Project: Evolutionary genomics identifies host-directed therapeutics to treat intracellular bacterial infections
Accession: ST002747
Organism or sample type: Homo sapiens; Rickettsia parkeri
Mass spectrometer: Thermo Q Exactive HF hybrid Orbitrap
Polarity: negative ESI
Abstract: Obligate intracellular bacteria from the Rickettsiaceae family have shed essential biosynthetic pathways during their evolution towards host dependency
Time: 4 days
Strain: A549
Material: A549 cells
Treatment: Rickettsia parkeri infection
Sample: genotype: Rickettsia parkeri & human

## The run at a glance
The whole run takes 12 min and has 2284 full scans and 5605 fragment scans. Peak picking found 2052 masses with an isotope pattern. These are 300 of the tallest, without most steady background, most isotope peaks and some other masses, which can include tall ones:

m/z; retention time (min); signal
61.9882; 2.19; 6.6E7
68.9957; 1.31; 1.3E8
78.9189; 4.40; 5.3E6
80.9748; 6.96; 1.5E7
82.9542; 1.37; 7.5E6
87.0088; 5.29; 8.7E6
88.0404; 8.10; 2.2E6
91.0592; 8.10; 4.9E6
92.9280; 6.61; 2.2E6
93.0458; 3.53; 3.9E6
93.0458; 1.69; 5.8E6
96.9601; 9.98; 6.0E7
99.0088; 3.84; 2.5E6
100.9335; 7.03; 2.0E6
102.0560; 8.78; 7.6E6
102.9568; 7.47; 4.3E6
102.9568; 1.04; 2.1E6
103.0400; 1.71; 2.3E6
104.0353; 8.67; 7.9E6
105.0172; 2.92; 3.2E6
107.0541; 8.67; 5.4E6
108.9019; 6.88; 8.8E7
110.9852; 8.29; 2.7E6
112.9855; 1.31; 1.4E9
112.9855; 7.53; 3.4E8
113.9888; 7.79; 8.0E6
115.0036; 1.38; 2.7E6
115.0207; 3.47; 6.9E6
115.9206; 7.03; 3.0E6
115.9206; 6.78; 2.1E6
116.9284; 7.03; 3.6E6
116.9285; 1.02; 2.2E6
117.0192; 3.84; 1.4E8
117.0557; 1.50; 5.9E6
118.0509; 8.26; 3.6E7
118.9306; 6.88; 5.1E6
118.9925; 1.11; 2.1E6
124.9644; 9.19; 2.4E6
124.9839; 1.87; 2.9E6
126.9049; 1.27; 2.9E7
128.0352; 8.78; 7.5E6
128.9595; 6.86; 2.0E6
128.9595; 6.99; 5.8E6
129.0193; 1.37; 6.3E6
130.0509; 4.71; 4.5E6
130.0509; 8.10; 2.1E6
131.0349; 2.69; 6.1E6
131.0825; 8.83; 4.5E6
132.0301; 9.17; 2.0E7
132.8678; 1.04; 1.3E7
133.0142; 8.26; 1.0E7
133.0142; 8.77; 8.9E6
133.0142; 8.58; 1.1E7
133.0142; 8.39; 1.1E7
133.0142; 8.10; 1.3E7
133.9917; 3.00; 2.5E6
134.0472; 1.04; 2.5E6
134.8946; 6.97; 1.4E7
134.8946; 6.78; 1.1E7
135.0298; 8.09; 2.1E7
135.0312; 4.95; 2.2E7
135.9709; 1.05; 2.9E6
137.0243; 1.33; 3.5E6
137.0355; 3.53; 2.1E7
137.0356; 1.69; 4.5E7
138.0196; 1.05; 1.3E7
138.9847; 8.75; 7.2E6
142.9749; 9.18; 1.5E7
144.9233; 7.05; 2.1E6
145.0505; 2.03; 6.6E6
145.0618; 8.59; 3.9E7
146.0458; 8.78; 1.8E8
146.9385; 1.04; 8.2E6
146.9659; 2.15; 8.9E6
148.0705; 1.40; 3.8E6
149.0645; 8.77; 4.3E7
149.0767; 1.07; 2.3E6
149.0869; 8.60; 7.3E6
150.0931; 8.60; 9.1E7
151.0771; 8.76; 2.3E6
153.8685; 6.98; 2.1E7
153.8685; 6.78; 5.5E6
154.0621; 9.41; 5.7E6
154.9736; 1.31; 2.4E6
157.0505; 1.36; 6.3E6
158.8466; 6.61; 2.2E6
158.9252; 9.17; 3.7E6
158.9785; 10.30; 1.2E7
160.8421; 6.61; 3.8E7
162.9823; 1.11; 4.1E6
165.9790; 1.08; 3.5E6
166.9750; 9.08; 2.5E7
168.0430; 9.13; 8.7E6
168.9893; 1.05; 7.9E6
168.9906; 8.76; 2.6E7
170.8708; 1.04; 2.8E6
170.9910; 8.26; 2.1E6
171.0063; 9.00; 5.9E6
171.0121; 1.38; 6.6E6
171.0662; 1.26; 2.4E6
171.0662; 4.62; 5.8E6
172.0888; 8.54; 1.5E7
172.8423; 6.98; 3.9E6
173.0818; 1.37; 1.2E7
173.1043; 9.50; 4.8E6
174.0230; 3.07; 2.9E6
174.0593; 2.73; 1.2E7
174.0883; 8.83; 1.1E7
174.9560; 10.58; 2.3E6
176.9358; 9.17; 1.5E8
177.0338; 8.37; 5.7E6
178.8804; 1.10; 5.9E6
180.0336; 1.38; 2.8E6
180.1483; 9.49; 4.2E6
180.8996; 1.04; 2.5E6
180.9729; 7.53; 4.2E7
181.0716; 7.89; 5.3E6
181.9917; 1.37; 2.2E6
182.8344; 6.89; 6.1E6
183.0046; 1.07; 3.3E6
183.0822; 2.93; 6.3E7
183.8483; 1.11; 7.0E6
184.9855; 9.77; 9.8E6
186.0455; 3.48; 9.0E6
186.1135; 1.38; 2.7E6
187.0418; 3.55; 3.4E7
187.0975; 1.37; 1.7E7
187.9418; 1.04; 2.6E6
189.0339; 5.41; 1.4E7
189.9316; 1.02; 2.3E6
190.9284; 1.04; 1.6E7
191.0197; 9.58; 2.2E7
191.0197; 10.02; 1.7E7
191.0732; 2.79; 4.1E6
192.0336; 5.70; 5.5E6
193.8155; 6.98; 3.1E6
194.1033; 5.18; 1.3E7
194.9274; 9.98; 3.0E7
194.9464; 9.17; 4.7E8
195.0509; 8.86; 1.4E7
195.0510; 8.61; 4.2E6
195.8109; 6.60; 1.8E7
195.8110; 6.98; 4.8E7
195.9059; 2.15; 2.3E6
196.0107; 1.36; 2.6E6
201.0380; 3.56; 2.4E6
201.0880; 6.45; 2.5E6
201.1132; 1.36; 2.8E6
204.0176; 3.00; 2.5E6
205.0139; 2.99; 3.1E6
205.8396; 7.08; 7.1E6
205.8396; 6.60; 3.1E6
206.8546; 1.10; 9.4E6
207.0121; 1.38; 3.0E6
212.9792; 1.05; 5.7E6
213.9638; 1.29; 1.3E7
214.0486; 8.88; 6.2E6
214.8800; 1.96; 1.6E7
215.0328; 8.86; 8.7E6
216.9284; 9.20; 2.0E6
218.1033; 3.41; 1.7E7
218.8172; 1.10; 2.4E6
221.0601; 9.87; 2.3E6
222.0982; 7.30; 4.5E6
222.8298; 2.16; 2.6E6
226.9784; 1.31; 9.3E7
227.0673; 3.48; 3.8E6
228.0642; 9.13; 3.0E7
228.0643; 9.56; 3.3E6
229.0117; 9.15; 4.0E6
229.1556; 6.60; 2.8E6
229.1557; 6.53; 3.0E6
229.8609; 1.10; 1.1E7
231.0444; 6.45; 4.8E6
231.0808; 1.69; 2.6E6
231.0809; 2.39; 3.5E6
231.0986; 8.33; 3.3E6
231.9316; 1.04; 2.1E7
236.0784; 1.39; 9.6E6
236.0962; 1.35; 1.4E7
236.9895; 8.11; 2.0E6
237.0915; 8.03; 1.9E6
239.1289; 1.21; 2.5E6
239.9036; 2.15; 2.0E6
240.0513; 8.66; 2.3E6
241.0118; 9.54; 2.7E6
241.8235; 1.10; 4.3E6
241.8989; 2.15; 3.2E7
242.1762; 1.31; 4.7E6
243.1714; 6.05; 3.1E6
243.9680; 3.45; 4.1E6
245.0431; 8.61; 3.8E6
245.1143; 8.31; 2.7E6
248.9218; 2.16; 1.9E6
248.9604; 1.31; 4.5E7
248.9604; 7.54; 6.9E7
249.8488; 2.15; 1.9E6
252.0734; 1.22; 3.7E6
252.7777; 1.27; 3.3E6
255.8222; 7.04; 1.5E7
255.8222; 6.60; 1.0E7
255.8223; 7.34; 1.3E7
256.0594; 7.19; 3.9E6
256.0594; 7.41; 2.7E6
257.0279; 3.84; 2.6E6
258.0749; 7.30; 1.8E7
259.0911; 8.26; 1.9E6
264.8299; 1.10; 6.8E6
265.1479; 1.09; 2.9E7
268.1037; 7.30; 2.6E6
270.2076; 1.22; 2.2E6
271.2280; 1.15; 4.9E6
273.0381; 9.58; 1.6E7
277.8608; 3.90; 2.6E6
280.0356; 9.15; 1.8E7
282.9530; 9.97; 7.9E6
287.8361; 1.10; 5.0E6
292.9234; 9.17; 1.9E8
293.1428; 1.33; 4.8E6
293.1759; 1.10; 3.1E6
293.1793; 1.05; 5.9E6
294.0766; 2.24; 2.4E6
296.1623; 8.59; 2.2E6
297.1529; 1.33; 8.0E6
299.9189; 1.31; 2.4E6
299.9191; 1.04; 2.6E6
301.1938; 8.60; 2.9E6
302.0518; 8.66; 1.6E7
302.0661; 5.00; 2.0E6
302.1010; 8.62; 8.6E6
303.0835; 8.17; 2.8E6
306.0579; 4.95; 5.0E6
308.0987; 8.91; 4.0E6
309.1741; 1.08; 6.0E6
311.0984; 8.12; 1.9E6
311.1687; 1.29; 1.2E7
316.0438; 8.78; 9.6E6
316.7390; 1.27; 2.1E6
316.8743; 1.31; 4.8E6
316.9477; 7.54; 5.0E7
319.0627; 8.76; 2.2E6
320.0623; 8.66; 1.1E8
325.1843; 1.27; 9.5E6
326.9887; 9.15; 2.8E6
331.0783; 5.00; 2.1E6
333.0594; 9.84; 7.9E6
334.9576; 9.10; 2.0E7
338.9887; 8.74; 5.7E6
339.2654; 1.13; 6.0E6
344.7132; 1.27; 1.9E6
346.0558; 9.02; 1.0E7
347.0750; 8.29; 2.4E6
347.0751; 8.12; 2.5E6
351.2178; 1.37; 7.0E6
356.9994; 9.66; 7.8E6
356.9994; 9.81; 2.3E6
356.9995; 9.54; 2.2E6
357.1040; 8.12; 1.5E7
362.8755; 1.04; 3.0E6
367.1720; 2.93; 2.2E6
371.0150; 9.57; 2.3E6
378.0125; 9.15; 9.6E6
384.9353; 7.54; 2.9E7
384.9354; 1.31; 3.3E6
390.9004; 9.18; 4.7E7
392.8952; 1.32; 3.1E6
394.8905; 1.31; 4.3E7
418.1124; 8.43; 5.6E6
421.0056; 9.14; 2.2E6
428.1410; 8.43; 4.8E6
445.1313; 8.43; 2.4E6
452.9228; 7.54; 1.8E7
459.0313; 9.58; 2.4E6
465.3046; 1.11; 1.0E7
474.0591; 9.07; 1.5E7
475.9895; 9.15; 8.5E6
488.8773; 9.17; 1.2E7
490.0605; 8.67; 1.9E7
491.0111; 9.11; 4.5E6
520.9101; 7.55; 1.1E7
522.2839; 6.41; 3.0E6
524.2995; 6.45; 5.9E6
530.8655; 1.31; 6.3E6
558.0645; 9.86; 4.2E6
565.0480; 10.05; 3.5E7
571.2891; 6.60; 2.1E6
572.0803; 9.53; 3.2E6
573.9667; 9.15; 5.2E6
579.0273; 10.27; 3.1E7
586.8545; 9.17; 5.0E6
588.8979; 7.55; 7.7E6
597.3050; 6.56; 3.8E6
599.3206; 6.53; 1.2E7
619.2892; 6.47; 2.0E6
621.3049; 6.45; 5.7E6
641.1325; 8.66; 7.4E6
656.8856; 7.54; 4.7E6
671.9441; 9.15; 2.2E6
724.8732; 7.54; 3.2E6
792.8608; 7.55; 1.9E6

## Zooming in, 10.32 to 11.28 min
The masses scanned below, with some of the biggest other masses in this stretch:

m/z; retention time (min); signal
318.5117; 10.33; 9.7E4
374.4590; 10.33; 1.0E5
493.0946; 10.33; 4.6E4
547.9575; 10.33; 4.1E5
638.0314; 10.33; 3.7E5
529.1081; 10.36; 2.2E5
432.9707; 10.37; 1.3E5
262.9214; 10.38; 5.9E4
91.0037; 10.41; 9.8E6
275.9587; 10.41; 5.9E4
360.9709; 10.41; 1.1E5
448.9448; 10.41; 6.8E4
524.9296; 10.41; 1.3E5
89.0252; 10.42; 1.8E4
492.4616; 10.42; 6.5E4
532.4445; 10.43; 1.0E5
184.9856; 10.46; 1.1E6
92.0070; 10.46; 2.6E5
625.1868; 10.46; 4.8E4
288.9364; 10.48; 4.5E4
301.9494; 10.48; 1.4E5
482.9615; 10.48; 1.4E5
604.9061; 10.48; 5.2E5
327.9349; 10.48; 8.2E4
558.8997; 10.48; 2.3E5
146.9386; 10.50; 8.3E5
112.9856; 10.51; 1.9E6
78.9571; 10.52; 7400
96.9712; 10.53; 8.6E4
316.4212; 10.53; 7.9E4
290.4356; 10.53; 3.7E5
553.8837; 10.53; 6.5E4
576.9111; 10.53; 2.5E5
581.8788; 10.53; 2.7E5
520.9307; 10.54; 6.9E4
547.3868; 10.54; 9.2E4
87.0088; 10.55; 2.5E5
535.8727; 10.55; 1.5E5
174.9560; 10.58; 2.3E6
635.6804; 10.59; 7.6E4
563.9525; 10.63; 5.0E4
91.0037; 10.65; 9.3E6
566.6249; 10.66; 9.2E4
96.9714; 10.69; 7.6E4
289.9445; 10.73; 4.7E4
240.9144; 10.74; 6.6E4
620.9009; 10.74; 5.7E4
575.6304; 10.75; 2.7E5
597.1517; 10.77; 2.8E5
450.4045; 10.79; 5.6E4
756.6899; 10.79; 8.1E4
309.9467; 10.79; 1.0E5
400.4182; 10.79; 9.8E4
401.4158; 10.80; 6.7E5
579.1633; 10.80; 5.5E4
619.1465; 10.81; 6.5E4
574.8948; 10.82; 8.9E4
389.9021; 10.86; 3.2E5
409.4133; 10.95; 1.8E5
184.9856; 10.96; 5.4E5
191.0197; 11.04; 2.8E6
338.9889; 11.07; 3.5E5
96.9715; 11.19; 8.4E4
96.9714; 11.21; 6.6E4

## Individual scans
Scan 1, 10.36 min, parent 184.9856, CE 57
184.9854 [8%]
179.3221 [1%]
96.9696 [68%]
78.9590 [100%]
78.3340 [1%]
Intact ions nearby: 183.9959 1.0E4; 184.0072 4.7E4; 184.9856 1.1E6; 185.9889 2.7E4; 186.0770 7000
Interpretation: [M-H]- of C3H7O7P; best candidate, uncertain: 3-phosphoglyceric acid, O=C(O)C(O)COP(=O)(O)O. (p = 0.59).
Peak formulas, by exact mass: 78.9590 = O3P-; 96.9696 = H2O4P-; 184.9854 = precursor
Structure candidates for C3H7O7P [M-H]-, most likely first: 3-phosphoglyceric acid, O=C(O)C(O)COP(=O)(O)O, p=59%; 2-phosphoglyceric acid, O=C(O)C(CO)OP(=O)(O)O, p=22%; phosphono 2,3-dihydroxypropanoate, O=C(OP(=O)(O)O)C(O)CO, p=3%; none of these, p=16%

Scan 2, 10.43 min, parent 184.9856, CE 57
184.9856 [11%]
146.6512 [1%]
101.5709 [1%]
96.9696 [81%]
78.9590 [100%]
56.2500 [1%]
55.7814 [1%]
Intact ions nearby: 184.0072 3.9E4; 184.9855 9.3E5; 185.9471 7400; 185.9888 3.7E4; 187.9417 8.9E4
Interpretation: [M-H]- of C3H7O7P; best candidate, uncertain: 3-phosphoglyceric acid, O=C(O)C(O)COP(=O)(O)O. (p = 0.59).
Peak formulas, by exact mass: 78.9590 = O3P-; 96.9696 = H2O4P-; 184.9856 = precursor
Structure candidates for C3H7O7P [M-H]-, most likely first: 3-phosphoglyceric acid, O=C(O)C(O)COP(=O)(O)O, p=59%; 2-phosphoglyceric acid, O=C(O)C(CO)OP(=O)(O)O, p=22%; phosphono 2,3-dihydroxypropanoate, O=C(OP(=O)(O)O)C(O)CO, p=3%; none of these, p=16%

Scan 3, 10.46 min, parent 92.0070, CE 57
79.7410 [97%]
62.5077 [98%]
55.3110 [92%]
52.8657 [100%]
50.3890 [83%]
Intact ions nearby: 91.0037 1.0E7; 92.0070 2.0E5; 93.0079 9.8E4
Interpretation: Best ion formula, uncertain: C2H3O4-. What was isolated is the M+1 isotope of that ion.

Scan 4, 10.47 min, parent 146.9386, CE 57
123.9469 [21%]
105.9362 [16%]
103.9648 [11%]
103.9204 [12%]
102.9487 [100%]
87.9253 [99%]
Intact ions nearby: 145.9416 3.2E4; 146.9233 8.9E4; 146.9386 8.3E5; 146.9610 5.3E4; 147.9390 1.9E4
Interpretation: Likely inorganic or metal-containing ion. (p = 0.80)

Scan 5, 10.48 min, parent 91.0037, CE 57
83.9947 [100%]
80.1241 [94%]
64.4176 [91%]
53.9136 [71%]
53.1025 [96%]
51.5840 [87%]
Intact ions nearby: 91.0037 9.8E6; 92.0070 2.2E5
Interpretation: Best ion formula, uncertain: C2H3O4-. This scan alone may not settle the call. Some main peaks are unassigned, so the spectrum may be mixed.

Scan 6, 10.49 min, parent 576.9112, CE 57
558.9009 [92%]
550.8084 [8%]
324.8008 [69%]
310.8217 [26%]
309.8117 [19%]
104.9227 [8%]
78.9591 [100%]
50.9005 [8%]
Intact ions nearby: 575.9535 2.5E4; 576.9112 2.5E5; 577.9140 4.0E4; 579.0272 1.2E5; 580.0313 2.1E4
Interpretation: Likely inorganic or metal-containing ion. (p = 0.80)

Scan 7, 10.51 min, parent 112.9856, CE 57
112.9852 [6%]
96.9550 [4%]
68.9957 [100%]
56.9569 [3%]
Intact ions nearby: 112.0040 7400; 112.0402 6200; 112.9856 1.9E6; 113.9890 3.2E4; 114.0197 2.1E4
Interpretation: [M-H]- of C2HF3O2; best candidate, uncertain: Trifluoroacetic acid, O=C(O)C(F)(F)F. (p = 0.53).
Peak formulas, by exact mass: 68.9957 = CF3-; 112.9852 = precursor
Structure candidates for C2HF3O2 [M-H]-, most likely first: Trifluoroacetic acid, O=C(O)C(F)(F)F, p=53%; 2,2-difluoro-2-hydroxyacetyl fluoride, O=C(F)C(O)(F)F, p=9%; difluoromethyl carbonofluoridate, O=C(F)OC(F)F, p=5%; none of these, p=33%

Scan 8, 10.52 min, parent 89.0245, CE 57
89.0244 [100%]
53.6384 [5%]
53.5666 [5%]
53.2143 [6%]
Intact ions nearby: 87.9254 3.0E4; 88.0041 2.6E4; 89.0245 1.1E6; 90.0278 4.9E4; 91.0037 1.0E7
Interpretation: Ion formula C3H5O3-; adduct and structure open. This scan alone may not settle the call.

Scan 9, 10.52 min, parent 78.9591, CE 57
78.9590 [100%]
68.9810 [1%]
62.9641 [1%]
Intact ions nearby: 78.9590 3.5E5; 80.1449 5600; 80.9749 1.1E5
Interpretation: Likely inorganic or metal-containing ion. This scan alone may not settle the call. (p = 0.78)

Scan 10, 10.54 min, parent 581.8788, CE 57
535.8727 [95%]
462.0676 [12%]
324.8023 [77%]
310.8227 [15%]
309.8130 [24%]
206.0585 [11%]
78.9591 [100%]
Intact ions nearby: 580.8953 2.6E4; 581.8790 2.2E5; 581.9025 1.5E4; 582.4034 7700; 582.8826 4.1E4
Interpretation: Likely inorganic or metal-containing ion. (p = 0.80)

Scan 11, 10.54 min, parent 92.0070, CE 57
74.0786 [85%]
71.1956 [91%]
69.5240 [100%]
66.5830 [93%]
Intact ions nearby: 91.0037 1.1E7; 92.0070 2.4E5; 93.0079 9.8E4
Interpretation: Best ion formula, uncertain: C2H3O4-. What was isolated is the M+1 isotope of that ion.

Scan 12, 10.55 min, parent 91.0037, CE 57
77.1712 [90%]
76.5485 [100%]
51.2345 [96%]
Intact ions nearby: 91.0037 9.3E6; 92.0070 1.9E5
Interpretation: Best ion formula, uncertain: C2H3O4-. This scan alone may not settle the call. Some main peaks are unassigned, so the spectrum may be mixed.

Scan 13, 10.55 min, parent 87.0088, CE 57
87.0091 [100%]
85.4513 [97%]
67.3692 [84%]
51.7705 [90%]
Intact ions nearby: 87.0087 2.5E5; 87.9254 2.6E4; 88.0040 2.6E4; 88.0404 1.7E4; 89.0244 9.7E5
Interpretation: Best ion formula, uncertain: C3H3O3-. This scan alone may not settle the call. Some main peaks are unassigned, so the spectrum may be mixed.

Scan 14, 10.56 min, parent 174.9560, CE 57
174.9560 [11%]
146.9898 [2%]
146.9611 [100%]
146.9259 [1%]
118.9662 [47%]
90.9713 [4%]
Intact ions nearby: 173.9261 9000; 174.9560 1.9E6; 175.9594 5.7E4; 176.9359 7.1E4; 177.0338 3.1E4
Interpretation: Probably not a sample metabolite as such: calcium adduct ion, CaC3H3O6-. (p = 0.89)

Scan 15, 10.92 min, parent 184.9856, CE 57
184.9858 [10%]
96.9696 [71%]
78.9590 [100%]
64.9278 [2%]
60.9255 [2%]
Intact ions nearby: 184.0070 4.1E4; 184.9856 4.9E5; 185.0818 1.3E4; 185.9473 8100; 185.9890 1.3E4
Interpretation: Likely formula C3H7O7P ([M-H]-, ion C3H6O7P-). (p = 0.99).
Peak formulas, by exact mass: 78.9590 = O3P-; 96.9696 = H2O4P-; 184.9858 = precursor

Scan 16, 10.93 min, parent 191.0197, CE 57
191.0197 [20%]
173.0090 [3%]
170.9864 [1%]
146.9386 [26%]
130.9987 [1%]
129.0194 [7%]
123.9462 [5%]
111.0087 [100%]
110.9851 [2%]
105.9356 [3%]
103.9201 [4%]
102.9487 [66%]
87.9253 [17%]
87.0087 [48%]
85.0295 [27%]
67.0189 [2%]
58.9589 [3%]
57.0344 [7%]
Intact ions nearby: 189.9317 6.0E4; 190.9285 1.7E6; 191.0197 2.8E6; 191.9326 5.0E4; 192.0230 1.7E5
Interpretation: Putatively Citric acid (C6H8O7, [M-H]-): O=C(O)CC(O)(CC(=O)O)C(=O)O.
Peak formulas, by exact mass: 57.0344 = C3H5O-; 85.0295 = C4H5O2-; 87.0087 = C3H3O3-; 111.0087 = C5H3O3-; 129.0194 = C5H5O4-; 173.0090 = C6H5O6-; 191.0197 = precursor

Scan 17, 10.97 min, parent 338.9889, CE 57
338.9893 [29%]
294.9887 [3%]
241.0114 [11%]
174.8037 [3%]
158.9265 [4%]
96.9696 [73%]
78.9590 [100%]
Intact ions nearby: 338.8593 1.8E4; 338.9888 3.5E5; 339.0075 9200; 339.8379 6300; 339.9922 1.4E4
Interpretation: Likely formula C6H14O12P2 ([M-H]-, ion C6H13O12P2-). (p = 0.98). Likely class: Organooxygen compounds.
Peak formulas, by exact mass: 78.9590 = O3P-; 96.9696 = H2O4P-; 241.0114 = C6H10O8P-; 338.9893 = precursor

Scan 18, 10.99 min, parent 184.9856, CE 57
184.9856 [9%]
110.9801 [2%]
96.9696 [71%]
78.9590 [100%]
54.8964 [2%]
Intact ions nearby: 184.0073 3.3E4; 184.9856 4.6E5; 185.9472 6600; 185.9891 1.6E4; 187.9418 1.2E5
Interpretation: Likely formula C3H7O7P ([M-H]-, ion C3H6O7P-). (p = 0.96).
Peak formulas, by exact mass: 78.9590 = O3P-; 96.9696 = H2O4P-; 184.9856 = precursor
Structure candidates for C3H7O7P [M-H]-, most likely first: 2-phosphoglyceric acid, O=C(O)C(CO)OP(=O)(O)O, p=16%; 3-phosphoglyceric acid, O=C(O)C(O)COP(=O)(O)O, p=16%; phosphono 2,3-dihydroxypropanoate, O=C(OP(=O)(O)O)C(O)CO, p=4%; none of these, p=64%

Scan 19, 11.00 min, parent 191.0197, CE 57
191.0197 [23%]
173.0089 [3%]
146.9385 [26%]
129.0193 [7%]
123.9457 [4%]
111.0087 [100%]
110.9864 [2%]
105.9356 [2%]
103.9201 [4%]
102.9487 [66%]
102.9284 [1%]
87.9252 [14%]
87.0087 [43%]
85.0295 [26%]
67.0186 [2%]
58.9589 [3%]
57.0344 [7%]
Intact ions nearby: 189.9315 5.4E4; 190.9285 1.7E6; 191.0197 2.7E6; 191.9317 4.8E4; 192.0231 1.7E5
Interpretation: Level 2: Citric acid | C6H8O7 | [M-H]- | O=C(O)CC(O)(CC(=O)O)C(=O)O. Class: Carboxylic acids and derivatives.
Peak formulas, by exact mass: 57.0344 = C3H5O-; 85.0295 = C4H5O2-; 87.0087 = C3H3O3-; 111.0087 = C5H3O3-; 129.0193 = C5H5O4-; 173.0089 = C6H5O6-; 191.0197 = precursor

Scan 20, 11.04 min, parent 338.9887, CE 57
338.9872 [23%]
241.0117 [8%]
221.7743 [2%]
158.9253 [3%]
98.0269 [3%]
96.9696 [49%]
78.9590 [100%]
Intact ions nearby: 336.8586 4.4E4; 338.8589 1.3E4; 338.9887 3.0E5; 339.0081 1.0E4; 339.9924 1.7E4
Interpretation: Likely formula C6H14O12P2 ([M-H]-, ion C6H13O12P2-). (p = 0.97). Likely class: Organooxygen compounds.
Peak formulas, by exact mass: 78.9590 = O3P-; 96.9696 = H2O4P-; 241.0117 = C6H10O8P-; 338.9872 = precursor

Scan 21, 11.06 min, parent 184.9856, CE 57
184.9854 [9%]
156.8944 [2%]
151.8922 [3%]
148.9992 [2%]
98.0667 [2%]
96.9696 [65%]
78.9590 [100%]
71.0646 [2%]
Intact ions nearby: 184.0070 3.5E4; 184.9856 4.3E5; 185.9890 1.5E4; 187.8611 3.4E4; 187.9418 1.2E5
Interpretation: Likely formula C3H7O7P ([M-H]-, ion C3H6O7P-). (p = 0.97).
Peak formulas, by exact mass: 78.9590 = O3P-; 96.9696 = H2O4P-; 184.9854 = precursor
Structure candidates for C3H7O7P [M-H]-, most likely first: 3-phosphoglyceric acid, O=C(O)C(O)COP(=O)(O)O, p=7%; 2-phosphoglyceric acid, O=C(O)C(CO)OP(=O)(O)O, p=7%; (1,2-dihydroxy-3-oxopropyl) dihydrogen phosphate, O=CC(O)C(O)OP(=O)(O)O, p=3%; none of these, p=83%

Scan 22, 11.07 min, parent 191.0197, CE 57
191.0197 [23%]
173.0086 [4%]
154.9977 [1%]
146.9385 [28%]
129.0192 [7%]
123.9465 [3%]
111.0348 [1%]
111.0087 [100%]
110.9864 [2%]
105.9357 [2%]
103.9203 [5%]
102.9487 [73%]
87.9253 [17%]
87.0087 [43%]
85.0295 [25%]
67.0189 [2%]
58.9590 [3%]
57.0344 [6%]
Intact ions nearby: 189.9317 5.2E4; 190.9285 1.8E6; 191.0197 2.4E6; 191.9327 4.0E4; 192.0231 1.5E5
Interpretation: C6H8O7, seen as [M-H]-. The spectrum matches Citric acid, O=C(O)CC(O)(CC(=O)O)C(=O)O (MSI level 2). Belongs to Organic acids and derivatives / Carboxylic acids and derivatives.
Peak formulas, by exact mass: 57.0344 = C3H5O-; 85.0295 = C4H5O2-; 87.0087 = C3H3O3-; 111.0087 = C5H3O3-; 129.0192 = C5H5O4-; 173.0086 = C6H5O6-; 191.0197 = precursor

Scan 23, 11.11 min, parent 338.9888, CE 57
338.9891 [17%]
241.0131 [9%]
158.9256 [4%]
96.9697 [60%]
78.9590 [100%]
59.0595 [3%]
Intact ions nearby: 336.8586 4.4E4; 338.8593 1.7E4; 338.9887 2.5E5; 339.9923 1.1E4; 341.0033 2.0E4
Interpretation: Likely formula C6H14O12P2 ([M-H]-, ion C6H13O12P2-). (p = 0.98).
Peak formulas, by exact mass: 78.9590 = O3P-; 96.9697 = H2O4P-; 338.9891 = precursor

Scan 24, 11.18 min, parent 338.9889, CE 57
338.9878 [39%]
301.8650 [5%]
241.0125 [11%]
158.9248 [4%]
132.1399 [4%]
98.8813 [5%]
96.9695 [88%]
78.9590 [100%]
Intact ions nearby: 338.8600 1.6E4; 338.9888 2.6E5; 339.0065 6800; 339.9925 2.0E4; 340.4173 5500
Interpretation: Likely formula C6H14O12P2 ([M-H]-, ion C6H13O12P2-). (p = 0.98). Likely class: Organooxygen compounds.
Peak formulas, by exact mass: 78.9590 = O3P-; 96.9695 = H2O4P-; 241.0125 = C6H10O8P-; 338.9878 = precursor

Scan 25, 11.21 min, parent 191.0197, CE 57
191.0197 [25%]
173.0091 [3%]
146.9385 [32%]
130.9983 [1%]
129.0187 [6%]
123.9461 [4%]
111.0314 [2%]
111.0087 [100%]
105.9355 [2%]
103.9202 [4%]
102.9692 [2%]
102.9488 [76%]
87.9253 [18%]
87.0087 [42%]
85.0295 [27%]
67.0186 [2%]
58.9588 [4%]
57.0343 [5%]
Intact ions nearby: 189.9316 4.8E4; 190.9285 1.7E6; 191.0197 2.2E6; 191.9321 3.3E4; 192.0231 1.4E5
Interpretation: C6H8O7, seen as [M-H]-. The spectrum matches Citric acid, O=C(O)CC(O)(CC(=O)O)C(=O)O (MSI level 2). Stereochemistry is not determined.
Peak formulas, by exact mass: 57.0343 = C3H5O-; 85.0295 = C4H5O2-; 87.0087 = C3H3O3-; 111.0087 = C5H3O3-; 129.0187 = C5H5O4-; 173.0091 = C6H5O6-; 191.0197 = precursor

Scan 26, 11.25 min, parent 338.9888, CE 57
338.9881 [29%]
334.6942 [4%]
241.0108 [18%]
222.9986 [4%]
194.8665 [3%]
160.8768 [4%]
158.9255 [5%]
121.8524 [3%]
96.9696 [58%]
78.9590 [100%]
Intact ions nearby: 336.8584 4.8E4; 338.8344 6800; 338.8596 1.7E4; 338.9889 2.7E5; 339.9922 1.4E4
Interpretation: Likely formula C6H14O12P2 ([M-H]-, ion C6H13O12P2-). (p = 0.97). Likely class: Organooxygen compounds.
Peak formulas, by exact mass: 78.9590 = O3P-; 96.9696 = H2O4P-; 241.0108 = C6H10O8P-; 338.9881 = precursor

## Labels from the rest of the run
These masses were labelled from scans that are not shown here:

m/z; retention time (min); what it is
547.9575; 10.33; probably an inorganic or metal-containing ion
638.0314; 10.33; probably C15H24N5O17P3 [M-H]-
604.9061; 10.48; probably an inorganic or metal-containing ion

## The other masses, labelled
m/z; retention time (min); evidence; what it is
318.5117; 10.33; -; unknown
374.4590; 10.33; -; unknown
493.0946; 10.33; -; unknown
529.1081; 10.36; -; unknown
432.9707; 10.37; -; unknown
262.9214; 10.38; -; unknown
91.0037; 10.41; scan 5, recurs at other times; tentatively C2H3O4- (the spectrum may be mixed) (perhaps background, or a peak's tail)
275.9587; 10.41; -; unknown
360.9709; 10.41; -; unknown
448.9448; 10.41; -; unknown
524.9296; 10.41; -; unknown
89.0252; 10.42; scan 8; probably C3H5O3-
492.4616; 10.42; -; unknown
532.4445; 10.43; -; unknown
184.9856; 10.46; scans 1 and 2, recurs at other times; tentatively 3-phosphoglyceric acid, C3H7O7P [M-H]- (perhaps background, or a peak's tail)
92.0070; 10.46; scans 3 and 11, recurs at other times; perhaps an isotope peak of C2H3O4- (perhaps background, or a peak's tail)
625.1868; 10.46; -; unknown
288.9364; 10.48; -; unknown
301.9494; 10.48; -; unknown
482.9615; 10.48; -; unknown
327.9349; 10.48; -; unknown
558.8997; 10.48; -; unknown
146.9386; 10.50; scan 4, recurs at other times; probably an inorganic or metal-containing ion (perhaps background, or a peak's tail)
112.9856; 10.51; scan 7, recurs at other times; tentatively Trifluoroacetic acid, C2HF3O2 [M-H]-, usually a lab contaminant (perhaps background, or a peak's tail)
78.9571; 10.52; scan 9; probably an inorganic or metal-containing ion
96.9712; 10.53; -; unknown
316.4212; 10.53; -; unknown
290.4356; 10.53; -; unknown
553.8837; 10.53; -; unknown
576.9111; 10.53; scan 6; probably an inorganic or metal-containing ion
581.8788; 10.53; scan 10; probably an inorganic or metal-containing ion
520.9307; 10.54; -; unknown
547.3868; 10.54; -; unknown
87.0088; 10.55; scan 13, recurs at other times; tentatively C3H3O3- (the spectrum may be mixed) (perhaps background, or a peak's tail)
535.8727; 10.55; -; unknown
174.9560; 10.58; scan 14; probably a calcium adduct ion
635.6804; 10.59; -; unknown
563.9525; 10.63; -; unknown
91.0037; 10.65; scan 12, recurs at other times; tentatively C2H3O4- (the spectrum may be mixed) (perhaps background, or a peak's tail)
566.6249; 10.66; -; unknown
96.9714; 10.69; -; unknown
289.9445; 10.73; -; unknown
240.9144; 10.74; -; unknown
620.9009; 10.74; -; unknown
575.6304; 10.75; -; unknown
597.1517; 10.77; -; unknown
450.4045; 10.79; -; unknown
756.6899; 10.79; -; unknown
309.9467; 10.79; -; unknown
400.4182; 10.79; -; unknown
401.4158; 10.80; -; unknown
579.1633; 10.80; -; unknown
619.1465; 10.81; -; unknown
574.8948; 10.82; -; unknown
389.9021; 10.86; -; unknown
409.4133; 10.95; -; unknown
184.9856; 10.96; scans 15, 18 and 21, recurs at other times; probably C3H7O7P [M-H]- (perhaps background, or a peak's tail)
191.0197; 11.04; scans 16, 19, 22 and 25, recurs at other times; putatively Citric acid, C6H8O7 [M-H]- (perhaps background, or a peak's tail)
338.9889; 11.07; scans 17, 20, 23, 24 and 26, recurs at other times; probably C6H14O12P2 [M-H]- (perhaps background, or a peak's tail)
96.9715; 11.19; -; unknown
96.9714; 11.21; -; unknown